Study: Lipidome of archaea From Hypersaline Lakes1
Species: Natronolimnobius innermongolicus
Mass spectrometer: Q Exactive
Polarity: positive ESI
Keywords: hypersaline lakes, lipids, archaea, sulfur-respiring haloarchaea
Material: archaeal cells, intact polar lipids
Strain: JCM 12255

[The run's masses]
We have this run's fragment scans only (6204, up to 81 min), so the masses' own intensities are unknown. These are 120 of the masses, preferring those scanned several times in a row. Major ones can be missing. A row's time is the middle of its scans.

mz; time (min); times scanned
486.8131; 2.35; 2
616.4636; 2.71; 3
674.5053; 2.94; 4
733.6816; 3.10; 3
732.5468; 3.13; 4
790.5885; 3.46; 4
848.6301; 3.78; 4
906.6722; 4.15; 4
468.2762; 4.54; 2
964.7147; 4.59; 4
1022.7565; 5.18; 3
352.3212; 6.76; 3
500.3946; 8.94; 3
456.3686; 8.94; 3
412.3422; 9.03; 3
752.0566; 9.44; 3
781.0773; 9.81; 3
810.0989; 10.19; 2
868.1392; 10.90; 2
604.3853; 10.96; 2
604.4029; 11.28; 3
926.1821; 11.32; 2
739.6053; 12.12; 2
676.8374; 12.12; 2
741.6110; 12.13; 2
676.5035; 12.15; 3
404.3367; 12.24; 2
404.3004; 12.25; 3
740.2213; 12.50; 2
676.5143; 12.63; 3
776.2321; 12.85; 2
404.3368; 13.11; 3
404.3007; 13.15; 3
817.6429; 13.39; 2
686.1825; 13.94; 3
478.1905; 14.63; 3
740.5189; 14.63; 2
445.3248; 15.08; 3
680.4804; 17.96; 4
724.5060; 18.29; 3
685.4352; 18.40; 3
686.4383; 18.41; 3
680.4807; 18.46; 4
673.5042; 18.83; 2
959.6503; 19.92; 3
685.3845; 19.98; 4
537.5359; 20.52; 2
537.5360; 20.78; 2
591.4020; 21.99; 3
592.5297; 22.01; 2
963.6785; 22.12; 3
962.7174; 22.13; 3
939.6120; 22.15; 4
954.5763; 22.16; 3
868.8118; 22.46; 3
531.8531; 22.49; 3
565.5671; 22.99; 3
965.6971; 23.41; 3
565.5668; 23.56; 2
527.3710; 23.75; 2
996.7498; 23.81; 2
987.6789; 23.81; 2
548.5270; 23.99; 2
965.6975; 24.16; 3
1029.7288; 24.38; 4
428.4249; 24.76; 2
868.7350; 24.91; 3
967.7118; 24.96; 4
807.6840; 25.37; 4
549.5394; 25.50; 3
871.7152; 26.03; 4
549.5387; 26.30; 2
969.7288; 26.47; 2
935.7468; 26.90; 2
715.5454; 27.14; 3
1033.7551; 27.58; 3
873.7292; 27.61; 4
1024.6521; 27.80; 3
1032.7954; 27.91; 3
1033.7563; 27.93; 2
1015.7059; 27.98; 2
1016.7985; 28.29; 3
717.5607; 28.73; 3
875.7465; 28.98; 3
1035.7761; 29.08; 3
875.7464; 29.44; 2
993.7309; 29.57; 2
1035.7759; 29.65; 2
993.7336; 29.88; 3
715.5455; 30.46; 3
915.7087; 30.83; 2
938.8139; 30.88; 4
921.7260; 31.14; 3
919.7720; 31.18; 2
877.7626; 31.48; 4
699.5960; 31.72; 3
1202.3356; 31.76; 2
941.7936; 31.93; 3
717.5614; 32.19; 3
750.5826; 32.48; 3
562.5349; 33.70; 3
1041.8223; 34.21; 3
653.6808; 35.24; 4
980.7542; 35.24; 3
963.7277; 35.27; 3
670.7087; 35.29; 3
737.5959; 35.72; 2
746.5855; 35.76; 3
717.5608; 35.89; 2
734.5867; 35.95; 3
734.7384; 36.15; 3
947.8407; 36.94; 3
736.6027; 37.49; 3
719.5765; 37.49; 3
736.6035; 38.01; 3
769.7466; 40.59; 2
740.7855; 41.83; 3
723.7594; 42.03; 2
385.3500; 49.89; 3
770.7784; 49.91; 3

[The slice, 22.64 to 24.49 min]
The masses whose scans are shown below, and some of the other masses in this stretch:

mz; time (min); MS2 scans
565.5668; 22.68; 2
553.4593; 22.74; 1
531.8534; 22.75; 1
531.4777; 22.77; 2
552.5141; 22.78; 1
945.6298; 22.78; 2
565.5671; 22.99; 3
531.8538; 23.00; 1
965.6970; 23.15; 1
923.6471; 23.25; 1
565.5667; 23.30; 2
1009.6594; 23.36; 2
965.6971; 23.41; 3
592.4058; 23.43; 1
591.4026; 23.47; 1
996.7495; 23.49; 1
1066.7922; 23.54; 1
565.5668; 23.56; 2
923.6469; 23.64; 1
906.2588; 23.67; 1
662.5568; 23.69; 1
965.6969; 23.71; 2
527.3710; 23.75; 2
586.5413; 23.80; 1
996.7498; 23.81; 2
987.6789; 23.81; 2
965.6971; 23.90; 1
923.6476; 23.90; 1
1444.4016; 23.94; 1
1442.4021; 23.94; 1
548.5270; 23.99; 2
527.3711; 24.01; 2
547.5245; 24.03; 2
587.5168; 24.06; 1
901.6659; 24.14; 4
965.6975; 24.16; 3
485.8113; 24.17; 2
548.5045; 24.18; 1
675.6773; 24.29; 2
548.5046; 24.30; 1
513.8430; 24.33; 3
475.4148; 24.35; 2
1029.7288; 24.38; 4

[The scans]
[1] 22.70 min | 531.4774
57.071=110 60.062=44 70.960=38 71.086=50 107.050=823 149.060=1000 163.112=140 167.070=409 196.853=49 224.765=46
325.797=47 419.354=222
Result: Likely Irganox 1076, CCCCCCCCCCCCCCCCCCOC(=O)CCc1cc(C(C)(C)C)c(O)c(C(C)(C)C)c1 or a close isomer (C35H62O3, [M+H]+). Likely class: Fatty Acyls.
Fragment ions:
  m/z 57.071 C4H9+
  m/z 71.086 C5H11+
  m/z 107.050 C7H7O+
  m/z 149.060 C9H9O2+
  m/z 163.112 C11H15O+
  m/z 167.070 C9H11O3+
  m/z 419.354 C27H47O3+

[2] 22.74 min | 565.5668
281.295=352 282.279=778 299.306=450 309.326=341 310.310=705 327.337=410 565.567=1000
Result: Tentative composition C36H73N2O2+. The call may need more than this one scan.

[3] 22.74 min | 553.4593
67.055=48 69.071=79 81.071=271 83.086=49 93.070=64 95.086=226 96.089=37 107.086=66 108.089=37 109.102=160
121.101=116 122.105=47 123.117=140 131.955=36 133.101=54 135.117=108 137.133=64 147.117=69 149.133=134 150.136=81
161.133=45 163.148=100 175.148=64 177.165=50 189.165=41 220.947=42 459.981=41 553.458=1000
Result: Comes out with scan 1, and the two masses fit one molecule, C35H62O3, as [M+H]+ there and [M+Na]+ here. Without that clue: Candidate ion formulas, none certain: C32H61N2O5+ 0.09. Low-mass fragments fit 147.117 C11H15+, 137.133 C10H17+, 135.117 C10H15+, 133.101 C10H13+, 123.117 C9H15+, 121.101 C9H13+, 109.102 C8H13+, 107.086 C8H11+, 95.086 C7H11+, 93.070 C7H9+, 83.086 C6H11+, 81.071 C6H9+, 69.071 C5H9+.

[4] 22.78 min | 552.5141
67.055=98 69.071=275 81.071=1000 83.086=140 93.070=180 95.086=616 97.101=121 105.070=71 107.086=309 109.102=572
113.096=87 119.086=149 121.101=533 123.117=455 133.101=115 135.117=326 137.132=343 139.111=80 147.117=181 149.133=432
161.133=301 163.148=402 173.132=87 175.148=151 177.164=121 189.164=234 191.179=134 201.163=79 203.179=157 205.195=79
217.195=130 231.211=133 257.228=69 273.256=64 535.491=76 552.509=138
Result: Ion formula C38H66NO+; adduct and structure open. Likely class: Prenol lipids.
Fragment ions:
  m/z 67.055 C5H7+
  m/z 69.071 C5H9+
  m/z 81.071 C6H9+
  m/z 83.086 C6H11+
  m/z 93.070 C7H9+
  m/z 95.086 C7H11+
  m/z 97.101 C7H13+
  m/z 105.070 C8H9+
  m/z 107.086 C8H11+
  m/z 109.102 C8H13+
  m/z 113.096 C7H13O+
  m/z 119.086 C9H11+
  m/z 121.101 C9H13+
  m/z 123.117 C9H15+
  m/z 133.101 C10H13+
  m/z 135.117 C10H15+
  m/z 137.132 C10H17+
  m/z 139.111 C9H15O+
  m/z 147.117 C11H15+
  m/z 149.133 C11H17+
  m/z 161.133 C12H17+
  m/z 163.148 C12H19+
  m/z 175.148 C13H19+
  m/z 177.164 C13H21+
  m/z 189.164 C14H21+
  m/z 217.195 C16H25+
  m/z 257.228 C19H29+
  m/z 535.491 C38H63O+ loss of NH3

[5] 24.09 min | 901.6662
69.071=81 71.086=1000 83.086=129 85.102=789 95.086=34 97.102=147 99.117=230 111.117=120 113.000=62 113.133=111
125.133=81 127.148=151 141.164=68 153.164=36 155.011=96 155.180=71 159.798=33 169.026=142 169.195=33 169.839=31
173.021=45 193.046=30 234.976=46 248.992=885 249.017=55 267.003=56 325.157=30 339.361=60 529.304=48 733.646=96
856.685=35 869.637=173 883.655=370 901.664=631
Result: Low-mass fragments fit 125.133 C9H17+, 113.133 C8H17+, 111.117 C8H15+, 99.117 C7H15+, 97.102 C7H13+, 85.102 C6H13+, 83.086 C6H11+, 71.086 C5H11+, 69.071 C5H9+.

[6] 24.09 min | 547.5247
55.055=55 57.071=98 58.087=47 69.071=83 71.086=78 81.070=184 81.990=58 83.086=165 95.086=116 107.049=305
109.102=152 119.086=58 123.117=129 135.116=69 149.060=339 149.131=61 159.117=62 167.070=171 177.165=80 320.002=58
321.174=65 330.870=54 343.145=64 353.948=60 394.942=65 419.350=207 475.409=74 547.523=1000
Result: Tentative composition C40H67+. Another ion of the same compound would help confirm this.

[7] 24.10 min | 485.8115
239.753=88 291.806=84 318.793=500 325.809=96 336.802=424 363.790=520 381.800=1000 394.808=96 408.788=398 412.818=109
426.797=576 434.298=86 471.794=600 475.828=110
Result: Reads as inorganic or metal-containing ion.

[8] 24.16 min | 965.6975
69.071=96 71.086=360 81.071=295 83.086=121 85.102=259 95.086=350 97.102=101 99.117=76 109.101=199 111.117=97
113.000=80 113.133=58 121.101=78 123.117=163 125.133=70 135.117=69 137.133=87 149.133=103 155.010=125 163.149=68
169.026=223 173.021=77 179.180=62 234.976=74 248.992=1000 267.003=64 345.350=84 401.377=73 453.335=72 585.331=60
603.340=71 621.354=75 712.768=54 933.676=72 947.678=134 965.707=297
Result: Low-mass fragments fit 163.149 C12H19+, 137.133 C10H17+, 125.133 C9H17+, 123.117 C9H15+, 113.133 C8H17+, 111.117 C8H15+, 109.101 C8H13+, 99.117 C7H15+, 97.102 C7H13+, 95.086 C7H11+, 85.102 C6H13+, 83.086 C6H11+, 81.071 C6H9+, 71.086 C5H11+.

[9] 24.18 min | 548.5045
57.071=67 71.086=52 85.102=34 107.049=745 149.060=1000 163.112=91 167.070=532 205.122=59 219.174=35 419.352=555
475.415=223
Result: Likely Irganox 1076, CCCCCCCCCCCCCCCCCCOC(=O)CCc1cc(C(C)(C)C)c(O)c(C(C)(C)C)c1 or a close isomer (C35H62O3, [M+NH4]+). Likely class: Fatty Acyls.
Fragment ions:
  m/z 57.071 C4H9+
  m/z 71.086 C5H11+
  m/z 107.049 C7H7O+
  m/z 149.060 C9H9O2+
  m/z 163.112 C11H15O+
  m/z 167.070 C9H11O3+

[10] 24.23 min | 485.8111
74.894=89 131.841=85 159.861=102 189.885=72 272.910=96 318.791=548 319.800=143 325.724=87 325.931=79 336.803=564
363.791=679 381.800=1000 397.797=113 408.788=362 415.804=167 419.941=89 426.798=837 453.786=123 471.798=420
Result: Reads as inorganic or metal-containing ion.

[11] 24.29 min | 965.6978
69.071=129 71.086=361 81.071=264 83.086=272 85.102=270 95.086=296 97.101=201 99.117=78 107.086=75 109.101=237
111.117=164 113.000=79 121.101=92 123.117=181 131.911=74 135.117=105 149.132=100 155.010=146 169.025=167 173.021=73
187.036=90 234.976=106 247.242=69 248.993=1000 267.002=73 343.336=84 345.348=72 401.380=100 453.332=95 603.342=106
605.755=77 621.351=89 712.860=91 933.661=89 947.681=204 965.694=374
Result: Low-mass fragments fit 169.025 C6H5N2O4+, 135.117 C10H15+, 111.117 C8H15+, 109.101 C8H13+, 107.086 C8H11+, 99.117 C7H15+, 97.101 C7H13+, 95.086 C7H11+, 85.102 C6H13+, 83.086 C6H11+, 81.071 C6H9+, 71.086 C5H11+, 69.071 C5H9+.

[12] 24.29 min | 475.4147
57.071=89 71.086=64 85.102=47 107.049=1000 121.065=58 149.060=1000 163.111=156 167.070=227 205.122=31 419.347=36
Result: Likely octadecyl 3-(3-tert-butyl-4-hydroxyphenyl)propanoate, CCCCCCCCCCCCCCCCCCOC(=O)CCc1ccc(O)c(C(C)(C)C)c1 or a close isomer (C31H54O3, [M+H]+). Likely class: Fatty Acyls.
Fragment ions:
  m/z 57.071 C4H9+
  m/z 71.086 C5H11+
  m/z 85.102 C6H13+
  m/z 107.049 C7H7O+
  m/z 121.065 C8H9O+
  m/z 149.060 C9H9O2+
  m/z 167.070 C9H11O3+

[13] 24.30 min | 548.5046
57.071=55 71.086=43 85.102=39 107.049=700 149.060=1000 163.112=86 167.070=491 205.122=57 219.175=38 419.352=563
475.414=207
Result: Likely Irganox 1076, CCCCCCCCCCCCCCCCCCOC(=O)CCc1cc(C(C)(C)C)c(O)c(C(C)(C)C)c1 or a close isomer (C35H62O3, [M+NH4]+). Likely class: Fatty Acyls.
Fragment ions:
  m/z 57.071 C4H9+
  m/z 71.086 C5H11+
  m/z 107.049 C7H7O+
  m/z 149.060 C9H9O2+
  m/z 163.112 C11H15O+
  m/z 167.070 C9H11O3+
  m/z 205.122 C13H17O2+

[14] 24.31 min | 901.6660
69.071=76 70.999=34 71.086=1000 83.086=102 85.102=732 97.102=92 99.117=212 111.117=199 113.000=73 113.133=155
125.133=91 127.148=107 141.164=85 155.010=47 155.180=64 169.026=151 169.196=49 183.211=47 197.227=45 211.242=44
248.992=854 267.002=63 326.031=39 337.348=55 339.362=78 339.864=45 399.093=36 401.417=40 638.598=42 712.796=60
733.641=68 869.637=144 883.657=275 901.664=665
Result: Losses from the precursor: H2O to 883.657. Low-mass fragments fit 169.026 C6H5N2O4+, 113.133 C8H17+, 111.117 C8H15+, 99.117 C7H15+, 97.102 C7H13+, 85.102 C6H13+, 83.086 C6H11+, 71.086 C5H11+, 69.071 C5H9+.

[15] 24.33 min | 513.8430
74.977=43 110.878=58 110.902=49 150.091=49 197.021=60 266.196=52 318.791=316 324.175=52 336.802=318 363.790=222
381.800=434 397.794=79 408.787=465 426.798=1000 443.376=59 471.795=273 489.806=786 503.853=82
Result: Reads as inorganic or metal-containing ion.

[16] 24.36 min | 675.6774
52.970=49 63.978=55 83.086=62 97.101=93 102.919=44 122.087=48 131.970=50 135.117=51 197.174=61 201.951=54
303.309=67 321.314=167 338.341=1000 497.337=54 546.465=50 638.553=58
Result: Possibly a dimer of the ion at 338.341. Low-mass fragments fit 97.101 C7H13+, 83.086 C6H11+.

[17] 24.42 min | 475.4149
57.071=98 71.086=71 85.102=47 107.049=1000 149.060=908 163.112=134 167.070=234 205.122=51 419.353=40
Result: Likely octadecyl 3-(3-tert-butyl-4-hydroxyphenyl)propanoate, CCCCCCCCCCCCCCCCCCOC(=O)CCc1ccc(O)c(C(C)(C)C)c1 or a close isomer (C31H54O3, [M+H]+). Likely class: Fatty Acyls.
Fragment ions:
  m/z 57.071 C4H9+
  m/z 71.086 C5H11+
  m/z 85.102 C6H13+
  m/z 107.049 C7H7O+
  m/z 149.060 C9H9O2+
  m/z 163.112 C11H15O+
  m/z 167.070 C9H11O3+

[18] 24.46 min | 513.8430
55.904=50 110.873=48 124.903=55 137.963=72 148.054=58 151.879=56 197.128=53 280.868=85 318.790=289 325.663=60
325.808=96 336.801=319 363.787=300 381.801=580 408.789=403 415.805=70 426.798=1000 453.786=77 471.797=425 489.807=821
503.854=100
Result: Reads as inorganic or metal-containing ion.

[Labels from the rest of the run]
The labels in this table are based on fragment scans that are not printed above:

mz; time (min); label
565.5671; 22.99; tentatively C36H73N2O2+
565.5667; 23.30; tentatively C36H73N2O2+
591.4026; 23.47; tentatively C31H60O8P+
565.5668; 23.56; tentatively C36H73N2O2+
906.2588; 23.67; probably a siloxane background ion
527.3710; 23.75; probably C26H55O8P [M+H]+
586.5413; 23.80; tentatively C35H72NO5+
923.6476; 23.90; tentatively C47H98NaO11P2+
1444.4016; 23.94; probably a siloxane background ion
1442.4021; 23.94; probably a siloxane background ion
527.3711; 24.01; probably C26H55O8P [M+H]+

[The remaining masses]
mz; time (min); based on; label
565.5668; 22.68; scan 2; tentatively C36H73N2O2+
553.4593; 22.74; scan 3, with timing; probably [M+Na]+ of the molecule that gives 531.4777 (likely Irganox 1076 or an isomer), usually a lab contaminant
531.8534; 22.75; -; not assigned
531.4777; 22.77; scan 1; likely Irganox 1076 or an isomer, C35H62O3 [M+H]+, usually a lab contaminant
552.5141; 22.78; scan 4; C38H66NO+
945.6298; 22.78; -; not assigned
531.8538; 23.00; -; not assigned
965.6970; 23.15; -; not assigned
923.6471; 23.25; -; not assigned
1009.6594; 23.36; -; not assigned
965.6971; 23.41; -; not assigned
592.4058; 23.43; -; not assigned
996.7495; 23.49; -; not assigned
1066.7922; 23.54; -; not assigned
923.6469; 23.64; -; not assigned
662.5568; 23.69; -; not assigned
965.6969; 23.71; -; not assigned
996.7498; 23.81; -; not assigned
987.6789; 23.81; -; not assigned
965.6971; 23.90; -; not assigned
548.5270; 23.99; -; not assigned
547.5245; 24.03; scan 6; tentatively C40H67+
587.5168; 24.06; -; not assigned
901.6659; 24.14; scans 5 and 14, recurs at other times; not assigned (perhaps background, or a peak's tail)
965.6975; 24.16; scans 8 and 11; not assigned
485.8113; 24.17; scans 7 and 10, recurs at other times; probably an inorganic or metal-containing ion (perhaps background, or a peak's tail)
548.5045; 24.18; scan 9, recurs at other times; likely Irganox 1076 or an isomer, C35H62O3 [M+NH4]+, usually a lab contaminant (perhaps background, or a peak's tail)
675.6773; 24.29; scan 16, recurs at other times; not assigned (perhaps background, or a peak's tail)
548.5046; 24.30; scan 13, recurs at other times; likely Irganox 1076 or an isomer, C35H62O3 [M+NH4]+, usually a lab contaminant (perhaps background, or a peak's tail)
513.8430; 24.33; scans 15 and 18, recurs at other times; probably an inorganic or metal-containing ion (perhaps background, or a peak's tail)
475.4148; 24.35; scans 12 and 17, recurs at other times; likely octadecyl 3-(3-tert-butyl-4-hydroxyphenyl)propanoate or an isomer, C31H54O3 [M+H]+, usually a lab contaminant (perhaps background, or a peak's tail)
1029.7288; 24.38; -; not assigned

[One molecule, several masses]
- At 22.77 min, 2 masses probably come from one molecule, likely Irganox 1076 or an isomer (C35H62O3), usually a lab contaminant: 531.4777 [M+H]+ and 553.4593 [M+Na]+.